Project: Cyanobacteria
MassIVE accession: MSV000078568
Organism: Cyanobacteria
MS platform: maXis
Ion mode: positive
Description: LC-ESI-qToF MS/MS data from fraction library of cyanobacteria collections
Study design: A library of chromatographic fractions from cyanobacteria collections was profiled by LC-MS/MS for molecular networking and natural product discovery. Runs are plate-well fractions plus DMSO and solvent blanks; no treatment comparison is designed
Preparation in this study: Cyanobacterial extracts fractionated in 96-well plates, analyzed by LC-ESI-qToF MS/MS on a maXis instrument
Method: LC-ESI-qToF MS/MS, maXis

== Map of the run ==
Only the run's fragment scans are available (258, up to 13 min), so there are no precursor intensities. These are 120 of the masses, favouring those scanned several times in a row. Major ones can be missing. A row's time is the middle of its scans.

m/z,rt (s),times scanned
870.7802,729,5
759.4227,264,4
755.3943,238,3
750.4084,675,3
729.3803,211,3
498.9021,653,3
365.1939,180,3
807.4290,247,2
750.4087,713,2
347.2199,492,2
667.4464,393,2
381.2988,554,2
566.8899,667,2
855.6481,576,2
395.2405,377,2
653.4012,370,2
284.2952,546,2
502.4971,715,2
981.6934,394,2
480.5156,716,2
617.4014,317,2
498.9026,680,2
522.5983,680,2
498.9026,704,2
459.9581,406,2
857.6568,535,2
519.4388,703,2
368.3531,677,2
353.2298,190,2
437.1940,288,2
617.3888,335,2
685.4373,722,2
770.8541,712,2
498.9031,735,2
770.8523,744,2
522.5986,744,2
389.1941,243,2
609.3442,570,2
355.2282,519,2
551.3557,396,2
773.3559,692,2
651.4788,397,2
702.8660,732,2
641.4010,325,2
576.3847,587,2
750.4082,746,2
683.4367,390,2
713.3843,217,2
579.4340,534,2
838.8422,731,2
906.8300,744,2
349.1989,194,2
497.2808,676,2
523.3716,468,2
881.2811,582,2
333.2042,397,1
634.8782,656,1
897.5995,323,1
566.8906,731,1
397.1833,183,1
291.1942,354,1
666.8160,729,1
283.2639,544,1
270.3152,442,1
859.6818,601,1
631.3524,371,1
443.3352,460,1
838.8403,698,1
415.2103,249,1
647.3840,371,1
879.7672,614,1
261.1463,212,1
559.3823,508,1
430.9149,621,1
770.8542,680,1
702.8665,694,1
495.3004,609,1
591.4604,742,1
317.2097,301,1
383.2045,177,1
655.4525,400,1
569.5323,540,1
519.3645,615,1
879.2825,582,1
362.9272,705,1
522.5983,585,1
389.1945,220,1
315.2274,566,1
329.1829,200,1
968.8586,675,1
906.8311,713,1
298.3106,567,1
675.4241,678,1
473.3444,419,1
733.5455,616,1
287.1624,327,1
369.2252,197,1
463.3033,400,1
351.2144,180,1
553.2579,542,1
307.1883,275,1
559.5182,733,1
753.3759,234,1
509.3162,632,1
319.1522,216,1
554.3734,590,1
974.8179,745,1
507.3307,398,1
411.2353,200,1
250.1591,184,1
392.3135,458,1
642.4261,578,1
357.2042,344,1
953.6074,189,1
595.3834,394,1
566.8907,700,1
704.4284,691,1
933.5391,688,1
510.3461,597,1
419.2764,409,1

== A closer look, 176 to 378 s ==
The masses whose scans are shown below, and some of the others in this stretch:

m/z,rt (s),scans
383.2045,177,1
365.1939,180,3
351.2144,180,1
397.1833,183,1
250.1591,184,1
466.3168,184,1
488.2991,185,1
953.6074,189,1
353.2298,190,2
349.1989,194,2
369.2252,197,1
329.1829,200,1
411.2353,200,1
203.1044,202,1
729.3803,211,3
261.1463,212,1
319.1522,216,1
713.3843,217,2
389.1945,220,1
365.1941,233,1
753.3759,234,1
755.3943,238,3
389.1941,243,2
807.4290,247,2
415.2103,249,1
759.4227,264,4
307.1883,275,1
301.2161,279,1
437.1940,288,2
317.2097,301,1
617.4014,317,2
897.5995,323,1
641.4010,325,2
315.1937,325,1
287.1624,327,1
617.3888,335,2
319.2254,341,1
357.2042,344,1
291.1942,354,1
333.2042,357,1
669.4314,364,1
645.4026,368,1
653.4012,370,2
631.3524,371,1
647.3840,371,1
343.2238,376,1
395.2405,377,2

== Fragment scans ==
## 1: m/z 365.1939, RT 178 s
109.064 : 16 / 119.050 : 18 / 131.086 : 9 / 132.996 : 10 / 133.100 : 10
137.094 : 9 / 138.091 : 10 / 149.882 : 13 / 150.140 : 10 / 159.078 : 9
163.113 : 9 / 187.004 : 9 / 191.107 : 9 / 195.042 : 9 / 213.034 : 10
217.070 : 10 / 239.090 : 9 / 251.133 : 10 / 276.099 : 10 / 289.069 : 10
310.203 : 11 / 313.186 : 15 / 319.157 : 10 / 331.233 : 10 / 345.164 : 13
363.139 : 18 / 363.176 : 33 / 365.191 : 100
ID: Tentative composition C18H30NaO6+. A better scan would help confirm this.

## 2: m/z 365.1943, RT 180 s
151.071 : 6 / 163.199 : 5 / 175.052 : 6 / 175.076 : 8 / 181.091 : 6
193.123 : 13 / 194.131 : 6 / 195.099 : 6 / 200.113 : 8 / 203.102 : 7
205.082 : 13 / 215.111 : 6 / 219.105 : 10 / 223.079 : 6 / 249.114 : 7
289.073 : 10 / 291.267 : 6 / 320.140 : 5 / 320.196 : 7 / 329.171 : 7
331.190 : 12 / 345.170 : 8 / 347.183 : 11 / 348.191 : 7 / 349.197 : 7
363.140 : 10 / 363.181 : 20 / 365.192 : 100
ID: Tentative composition C18H30NaO6+. A better scan would help confirm this.

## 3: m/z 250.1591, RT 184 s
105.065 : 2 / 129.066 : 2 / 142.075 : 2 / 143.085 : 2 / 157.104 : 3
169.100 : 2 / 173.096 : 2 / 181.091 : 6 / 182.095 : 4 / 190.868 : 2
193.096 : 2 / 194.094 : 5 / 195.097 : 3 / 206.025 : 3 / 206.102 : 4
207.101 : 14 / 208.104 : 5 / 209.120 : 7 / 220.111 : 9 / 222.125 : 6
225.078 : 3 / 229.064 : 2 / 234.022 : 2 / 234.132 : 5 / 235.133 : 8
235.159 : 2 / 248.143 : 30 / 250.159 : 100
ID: Tentative composition C18H20N+.

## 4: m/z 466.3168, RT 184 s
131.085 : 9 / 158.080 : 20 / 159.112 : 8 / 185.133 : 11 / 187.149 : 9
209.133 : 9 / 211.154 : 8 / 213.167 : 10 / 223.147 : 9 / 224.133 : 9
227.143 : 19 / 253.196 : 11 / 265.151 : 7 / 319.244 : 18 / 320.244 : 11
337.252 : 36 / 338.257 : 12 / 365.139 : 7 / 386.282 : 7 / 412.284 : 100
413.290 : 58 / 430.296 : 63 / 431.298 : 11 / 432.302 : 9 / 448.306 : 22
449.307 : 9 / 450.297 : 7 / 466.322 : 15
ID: Tentatively glycocholic acid, CC(CCC(=O)NCC(=O)O)C1CCC2C3C(O)CC4CC(O)CCC4(C)C3CC(O)C12C (C26H43NO6, [M+H]+). Estimated probability 0.67. Class: Steroids and steroid derivatives.
Annotated peaks: 131.085 = C10H11+; 158.080 = C7H12NO3+; 185.133 = C14H17+; 187.149 = C14H19+; 209.133 = C16H17+; 223.147 = C17H19+; 227.143 = C16H19O+; 253.196 = C19H25+; 319.244 = C24H31+; 320.244 = C16H34NO5+; 337.252 = C24H33O+; 412.284 = C26H38NO3+; 413.290 = C23H41O6+; 430.296 = C26H40NO4+; 448.306 = C26H42NO5+
Ranked candidates for C26H43NO6 [M+H]+: glycocholic acid, CC(CCC(=O)NCC(=O)O)C1CCC2C3C(O)CC4CC(O)CCC4(C)C3CC(O)C12C: 67%; CC(CCC(=O)NCC(=O)O)C1CCC2C3(O)CCC4CC(O)CCC4(C)C3CC(O)C12C: 4%; not listed: 29%

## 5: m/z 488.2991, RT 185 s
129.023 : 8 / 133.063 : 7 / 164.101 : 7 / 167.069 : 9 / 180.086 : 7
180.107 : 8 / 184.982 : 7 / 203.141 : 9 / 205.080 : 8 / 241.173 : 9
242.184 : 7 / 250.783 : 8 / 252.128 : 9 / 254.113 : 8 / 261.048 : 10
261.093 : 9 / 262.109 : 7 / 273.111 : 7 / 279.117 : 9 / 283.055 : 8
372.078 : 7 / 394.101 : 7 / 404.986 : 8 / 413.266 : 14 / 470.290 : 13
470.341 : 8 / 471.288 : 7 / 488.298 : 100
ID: Elutes with scan 4, and the two masses fit one molecule, C26H43NO6, as [M+H]+ there and [M+Na]+ here. So this ion is probably C26H43NNaO6+.

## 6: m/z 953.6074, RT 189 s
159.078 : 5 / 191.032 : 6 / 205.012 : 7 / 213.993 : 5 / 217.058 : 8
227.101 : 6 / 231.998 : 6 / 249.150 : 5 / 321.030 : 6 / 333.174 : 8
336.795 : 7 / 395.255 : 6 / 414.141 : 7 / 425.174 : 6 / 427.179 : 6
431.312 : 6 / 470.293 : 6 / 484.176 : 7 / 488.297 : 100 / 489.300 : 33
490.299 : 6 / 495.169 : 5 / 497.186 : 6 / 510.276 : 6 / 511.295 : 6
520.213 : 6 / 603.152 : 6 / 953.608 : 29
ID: Appears at about the same time as scan 4, and together they fit one molecule, C26H43NO6, as [M+H]+ there and [2M+Na]+ here. That would make the ion C52H86N2NaO12+.
Annotated peaks: 159.078 = C9H12NaO+; 213.993 = C5H5NNaO7+; 249.150 = C15H21O3+; 953.608 = C52H86N2NaO12+ precursor

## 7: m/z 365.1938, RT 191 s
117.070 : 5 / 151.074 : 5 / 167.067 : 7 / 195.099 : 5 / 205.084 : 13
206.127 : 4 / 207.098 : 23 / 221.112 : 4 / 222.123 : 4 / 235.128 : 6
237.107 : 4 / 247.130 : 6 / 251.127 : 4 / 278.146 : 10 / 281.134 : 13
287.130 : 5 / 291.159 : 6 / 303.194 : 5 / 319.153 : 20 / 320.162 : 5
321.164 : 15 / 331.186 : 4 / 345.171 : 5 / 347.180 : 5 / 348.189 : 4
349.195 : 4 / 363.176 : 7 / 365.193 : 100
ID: Tentative composition C18H30NaO6+. A better scan would help confirm this. Estimated probability 0.71.
Annotated peaks: 117.070 = C9H9+; 167.067 = C7H12NaO3+; 205.084 = C10H14NaO3+; 207.098 = C10H16NaO3+; 221.112 = C11H18NaO3+; 235.128 = C12H20NaO3+; 237.107 = C11H18NaO4+; 281.134 = C13H22NaO5+; 303.194 = C17H28NaO3+; 319.153 = C16H24NaO5+; 321.164 = C16H26NaO5+; 347.180 = C18H28NaO5+; 365.193 = C18H30NaO6+ precursor

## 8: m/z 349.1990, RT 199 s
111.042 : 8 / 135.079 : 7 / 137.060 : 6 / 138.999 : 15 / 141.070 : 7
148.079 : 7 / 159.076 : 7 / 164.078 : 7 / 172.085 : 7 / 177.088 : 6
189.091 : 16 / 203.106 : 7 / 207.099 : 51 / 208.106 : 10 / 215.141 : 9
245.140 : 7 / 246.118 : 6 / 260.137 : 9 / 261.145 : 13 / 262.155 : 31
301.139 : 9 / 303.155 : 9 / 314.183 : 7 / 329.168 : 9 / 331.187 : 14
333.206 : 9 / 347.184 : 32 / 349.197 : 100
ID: Likely formula C18H30O5 ([M+Na]+, ion C18H30NaO5+). A better scan would help confirm this. Estimated probability 0.76.
Annotated peaks: 137.060 = C8H9O2+; 138.999 = C4H4NaO4+; 141.070 = C11H9+; 177.088 = C9H14NaO2+; 189.091 = C12H13O2+; 203.106 = C11H16NaO2+; 245.140 = C12H21O5+; 261.145 = C14H22NaO3+; 303.155 = C16H24NaO4+; 331.187 = C18H28NaO4+; 349.197 = C18H30NaO5+ precursor

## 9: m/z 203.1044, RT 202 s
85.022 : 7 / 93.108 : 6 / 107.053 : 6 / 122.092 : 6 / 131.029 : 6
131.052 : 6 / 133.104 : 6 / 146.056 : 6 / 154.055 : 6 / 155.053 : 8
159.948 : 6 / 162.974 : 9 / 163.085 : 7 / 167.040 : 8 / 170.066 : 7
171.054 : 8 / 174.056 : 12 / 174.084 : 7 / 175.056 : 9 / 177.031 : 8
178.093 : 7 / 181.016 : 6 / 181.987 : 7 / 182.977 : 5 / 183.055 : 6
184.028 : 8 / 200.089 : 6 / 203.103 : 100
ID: Tentative composition C11H16NaO2+. Another ion of the same compound would help confirm this.

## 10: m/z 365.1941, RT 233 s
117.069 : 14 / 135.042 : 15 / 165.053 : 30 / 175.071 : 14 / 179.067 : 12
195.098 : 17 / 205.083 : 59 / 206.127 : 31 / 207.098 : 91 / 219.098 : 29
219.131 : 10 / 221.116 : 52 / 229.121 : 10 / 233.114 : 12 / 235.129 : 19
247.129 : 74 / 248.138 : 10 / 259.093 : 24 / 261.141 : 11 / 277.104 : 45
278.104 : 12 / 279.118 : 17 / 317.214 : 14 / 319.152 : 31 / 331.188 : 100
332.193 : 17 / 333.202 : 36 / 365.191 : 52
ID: Likely formula C18H30O6 ([M+Na]+, ion C18H30NaO6+). A better scan would help confirm this. Estimated probability 0.83.
Annotated peaks: 117.069 = C9H9+; 165.053 = C7H10NaO3+; 175.071 = C9H12NaO2+; 179.067 = C8H12NaO3+; 195.098 = C9H16NaO3+; 205.083 = C10H14NaO3+; 207.098 = C10H16NaO3+; 219.098 = C11H16NaO3+; 233.114 = C12H18NaO3+; 235.129 = C12H20NaO3+; 247.129 = C13H20NaO3+; 277.104 = C13H18NaO5+; 279.118 = C13H20NaO5+; 319.152 = C16H24NaO5+; 365.191 = C18H30NaO6+ precursor

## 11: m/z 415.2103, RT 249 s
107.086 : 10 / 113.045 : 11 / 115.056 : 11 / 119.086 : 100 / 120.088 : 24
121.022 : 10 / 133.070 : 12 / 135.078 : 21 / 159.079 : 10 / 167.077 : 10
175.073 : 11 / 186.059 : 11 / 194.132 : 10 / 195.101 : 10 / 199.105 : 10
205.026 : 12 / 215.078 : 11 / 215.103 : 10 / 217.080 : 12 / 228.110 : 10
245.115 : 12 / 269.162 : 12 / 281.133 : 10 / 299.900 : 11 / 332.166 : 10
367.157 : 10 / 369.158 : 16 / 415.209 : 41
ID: Tentative composition C24H31O6+.

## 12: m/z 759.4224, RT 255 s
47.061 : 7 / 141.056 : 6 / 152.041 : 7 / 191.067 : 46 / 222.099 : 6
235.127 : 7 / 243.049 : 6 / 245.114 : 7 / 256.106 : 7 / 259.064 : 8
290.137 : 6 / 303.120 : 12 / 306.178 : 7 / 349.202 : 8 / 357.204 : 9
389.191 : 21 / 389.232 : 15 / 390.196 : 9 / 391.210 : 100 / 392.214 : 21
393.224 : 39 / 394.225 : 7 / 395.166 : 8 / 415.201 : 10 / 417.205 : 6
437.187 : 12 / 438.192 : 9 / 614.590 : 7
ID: [M+Na]+ of C40H64O12, probably Nonactin, CC1CC2CCC(O2)C(C)C(=O)OC(C)CC2CCC(O2)C(C)C(=O)OC(C)CC2CCC(O2)C(C)C(=O)OC(C)CC2CCC(O2)C(C)C(=O)O1. Estimated probability 0.80.
Annotated peaks: 141.056 = C7H9O3+; 191.067 = C9H12NaO3+; 245.114 = C13H18NaO3+; 259.064 = C7H15O10+
Ranked candidates for C40H64O12 [M+Na]+: Nonactin, CC1CC2CCC(O2)C(C)C(=O)OC(C)CC2CCC(O2)C(C)C(=O)OC(C)CC2CCC(O2)C(C)C(=O)OC(C)CC2CCC(O2)C(C)C(=O)O1: 80%; not listed: 20%

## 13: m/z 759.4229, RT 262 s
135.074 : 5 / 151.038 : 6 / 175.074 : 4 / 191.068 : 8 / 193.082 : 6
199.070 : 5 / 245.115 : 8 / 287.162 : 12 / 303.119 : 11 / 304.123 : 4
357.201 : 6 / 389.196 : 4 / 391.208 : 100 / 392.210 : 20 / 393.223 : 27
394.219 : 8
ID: Tentative composition C40H64NaO12+. A better scan would help confirm this. Estimated probability 0.81.
Annotated peaks: 191.068 = C9H12NaO3+; 193.082 = C9H14NaO3+; 357.201 = C20H30NaO4+

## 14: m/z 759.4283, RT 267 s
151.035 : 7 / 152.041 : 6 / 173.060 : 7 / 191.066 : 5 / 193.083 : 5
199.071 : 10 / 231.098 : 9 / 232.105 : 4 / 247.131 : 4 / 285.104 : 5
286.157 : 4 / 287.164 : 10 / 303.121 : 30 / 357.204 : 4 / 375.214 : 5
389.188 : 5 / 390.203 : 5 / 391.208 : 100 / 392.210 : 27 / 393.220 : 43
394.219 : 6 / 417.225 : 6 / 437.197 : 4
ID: Tentative composition C40H64NaO12+. Estimated probability 0.90.
Annotated peaks: 151.035 = C6H8NaO3+; 173.060 = C11H9O2+; 191.066 = C9H12NaO3+; 193.083 = C9H14NaO3+; 199.071 = C11H12NaO2+; 231.098 = C12H16NaO3+

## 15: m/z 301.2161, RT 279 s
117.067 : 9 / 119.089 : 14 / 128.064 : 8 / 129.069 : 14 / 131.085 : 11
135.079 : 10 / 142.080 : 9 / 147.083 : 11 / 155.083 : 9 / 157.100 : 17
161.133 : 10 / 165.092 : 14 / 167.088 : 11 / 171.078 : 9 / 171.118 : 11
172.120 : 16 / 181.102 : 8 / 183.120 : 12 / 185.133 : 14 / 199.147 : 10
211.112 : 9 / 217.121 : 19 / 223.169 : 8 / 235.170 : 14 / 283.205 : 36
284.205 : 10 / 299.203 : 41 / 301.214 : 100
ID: Composition C20H29O2+; not identified further.

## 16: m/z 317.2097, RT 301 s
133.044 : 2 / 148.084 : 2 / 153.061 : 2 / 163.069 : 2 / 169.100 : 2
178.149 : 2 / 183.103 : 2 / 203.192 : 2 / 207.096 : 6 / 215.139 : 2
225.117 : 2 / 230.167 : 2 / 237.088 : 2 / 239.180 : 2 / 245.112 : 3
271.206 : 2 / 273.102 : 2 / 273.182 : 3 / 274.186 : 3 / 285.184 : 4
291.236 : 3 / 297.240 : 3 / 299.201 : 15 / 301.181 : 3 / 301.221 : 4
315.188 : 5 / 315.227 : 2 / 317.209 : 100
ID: Tentative composition C20H29O3+.

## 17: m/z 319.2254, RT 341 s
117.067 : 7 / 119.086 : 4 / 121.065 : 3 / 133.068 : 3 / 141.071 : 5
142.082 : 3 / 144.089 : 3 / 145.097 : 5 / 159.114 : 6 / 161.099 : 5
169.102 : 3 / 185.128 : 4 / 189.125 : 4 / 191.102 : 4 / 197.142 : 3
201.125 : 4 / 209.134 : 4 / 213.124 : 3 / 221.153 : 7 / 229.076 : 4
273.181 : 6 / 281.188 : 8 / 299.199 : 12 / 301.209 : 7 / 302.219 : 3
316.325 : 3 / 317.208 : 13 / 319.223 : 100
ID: Tentative composition C20H31O3+. A better scan would help confirm this.

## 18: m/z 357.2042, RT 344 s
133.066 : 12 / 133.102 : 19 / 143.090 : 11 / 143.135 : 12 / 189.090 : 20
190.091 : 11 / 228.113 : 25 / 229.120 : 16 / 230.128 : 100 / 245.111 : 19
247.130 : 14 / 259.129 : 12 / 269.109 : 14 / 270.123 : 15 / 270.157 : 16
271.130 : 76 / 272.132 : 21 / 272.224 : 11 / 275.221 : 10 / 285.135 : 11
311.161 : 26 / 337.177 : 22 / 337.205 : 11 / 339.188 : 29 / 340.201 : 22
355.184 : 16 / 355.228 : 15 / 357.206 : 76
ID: Likely formula C20H30O4 ([M+Na]+, ion C20H30NaO4+). A better scan would help confirm this. Estimated probability 0.73.
Annotated peaks: 133.066 = C9H9O+; 133.102 = C10H13+; 259.129 = C14H20NaO3+; 311.161 = C18H24NaO3+; 357.206 = C20H30NaO4+ precursor

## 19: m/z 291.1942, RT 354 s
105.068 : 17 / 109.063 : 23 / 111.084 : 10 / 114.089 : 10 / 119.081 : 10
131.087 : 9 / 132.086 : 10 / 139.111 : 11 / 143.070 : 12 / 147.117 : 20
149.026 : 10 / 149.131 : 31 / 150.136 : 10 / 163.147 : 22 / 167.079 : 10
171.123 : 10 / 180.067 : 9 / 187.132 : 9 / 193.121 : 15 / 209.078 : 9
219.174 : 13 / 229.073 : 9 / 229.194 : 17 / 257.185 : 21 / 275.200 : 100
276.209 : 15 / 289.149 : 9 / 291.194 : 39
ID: Tentative composition C18H27O3+. Estimated probability 0.69.
Annotated peaks: 105.068 = C8H9+; 109.063 = C7H9O+; 131.087 = C10H11+; 139.111 = C9H15O+; 143.070 = C7H11O3+; 147.117 = C11H15+; 149.131 = C11H17+; 163.147 = C12H19+; 187.132 = C10H19O3+; 193.121 = C12H17O2+; 219.174 = C15H23O+; 229.194 = C17H25+; 291.194 = C18H27O3+ precursor
Ranked candidates for C18H26O3 [M+H]+: Inocoterone acetate, CCC1=C2CCC3(C)C(OC(C)=O)CCC3C2CCC1=O: 10%; not listed: 90%

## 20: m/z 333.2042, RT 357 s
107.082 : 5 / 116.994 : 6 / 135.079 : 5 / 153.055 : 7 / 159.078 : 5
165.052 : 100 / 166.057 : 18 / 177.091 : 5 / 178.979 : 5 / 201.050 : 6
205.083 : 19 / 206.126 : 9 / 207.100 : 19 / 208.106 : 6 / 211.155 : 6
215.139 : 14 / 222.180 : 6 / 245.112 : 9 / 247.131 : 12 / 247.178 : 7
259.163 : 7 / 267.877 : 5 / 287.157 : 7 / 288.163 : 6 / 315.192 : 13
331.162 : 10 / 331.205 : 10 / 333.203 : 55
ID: Likely formula C18H30O4 ([M+Na]+, ion C18H30NaO4+). A better scan would help confirm this. Estimated probability 0.79.
Annotated peaks: 153.055 = C8H9O3+; 165.052 = C7H10NaO3+; 177.091 = C11H13O2+; 205.083 = C10H14NaO3+; 215.139 = C13H20NaO+; 315.192 = C18H28NaO3+; 333.203 = C18H30NaO4+ precursor

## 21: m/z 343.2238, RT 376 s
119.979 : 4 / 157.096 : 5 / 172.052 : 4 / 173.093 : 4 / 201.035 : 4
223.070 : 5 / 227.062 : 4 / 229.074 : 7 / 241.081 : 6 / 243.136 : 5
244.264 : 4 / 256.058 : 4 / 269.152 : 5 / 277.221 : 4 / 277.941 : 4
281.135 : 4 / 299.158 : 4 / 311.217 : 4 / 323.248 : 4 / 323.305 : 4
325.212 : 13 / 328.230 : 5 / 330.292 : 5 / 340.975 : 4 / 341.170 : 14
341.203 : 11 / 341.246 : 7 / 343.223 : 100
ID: Tentative composition C20H32NaO3+. Another ion of the same compound would help confirm this.

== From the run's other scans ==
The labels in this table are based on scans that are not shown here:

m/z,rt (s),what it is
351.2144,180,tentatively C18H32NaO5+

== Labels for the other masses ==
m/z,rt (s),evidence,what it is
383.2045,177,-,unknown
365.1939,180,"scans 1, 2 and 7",tentatively C18H30NaO6+
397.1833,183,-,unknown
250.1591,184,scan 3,tentatively C18H20N+
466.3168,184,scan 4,"tentatively glycocholic acid, C26H43NO6 [M+H]+"
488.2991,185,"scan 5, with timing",probably [M+Na]+ of the molecule that gives 466.3168 (tentatively glycocholic acid)
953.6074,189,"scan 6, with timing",probably [2M+Na]+ of the molecule that gives 466.3168 (tentatively glycocholic acid)
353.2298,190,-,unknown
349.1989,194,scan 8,probably C18H30O5 [M+Na]+
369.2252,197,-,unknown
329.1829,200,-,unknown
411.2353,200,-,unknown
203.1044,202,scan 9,tentatively C11H16NaO2+
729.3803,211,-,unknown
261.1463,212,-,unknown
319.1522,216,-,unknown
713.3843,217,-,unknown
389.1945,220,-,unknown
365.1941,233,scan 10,probably C18H30O6 [M+Na]+
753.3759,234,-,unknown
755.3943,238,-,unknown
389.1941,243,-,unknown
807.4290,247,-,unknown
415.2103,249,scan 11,tentatively C24H31O6+
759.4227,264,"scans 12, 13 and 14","likely Nonactin, C40H64O12 [M+Na]+"
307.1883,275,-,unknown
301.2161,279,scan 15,probably C20H29O2+
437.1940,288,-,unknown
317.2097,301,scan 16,tentatively C20H29O3+
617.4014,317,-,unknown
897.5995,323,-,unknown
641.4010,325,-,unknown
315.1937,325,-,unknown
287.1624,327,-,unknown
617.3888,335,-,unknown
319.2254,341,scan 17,tentatively C20H31O3+
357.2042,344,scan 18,probably C20H30O4 [M+Na]+
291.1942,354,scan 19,tentatively C18H27O3+
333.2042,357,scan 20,probably C18H30O4 [M+Na]+
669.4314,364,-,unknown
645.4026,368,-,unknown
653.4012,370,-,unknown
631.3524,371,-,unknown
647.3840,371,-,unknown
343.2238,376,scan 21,tentatively C20H32NaO3+
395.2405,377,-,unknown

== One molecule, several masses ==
- At 184 s, 3 masses probably come from one molecule, tentatively glycocholic acid (C26H43NO6): 466.3168 [M+H]+, 488.2991 [M+Na]+ and 953.6074 [2M+Na]+.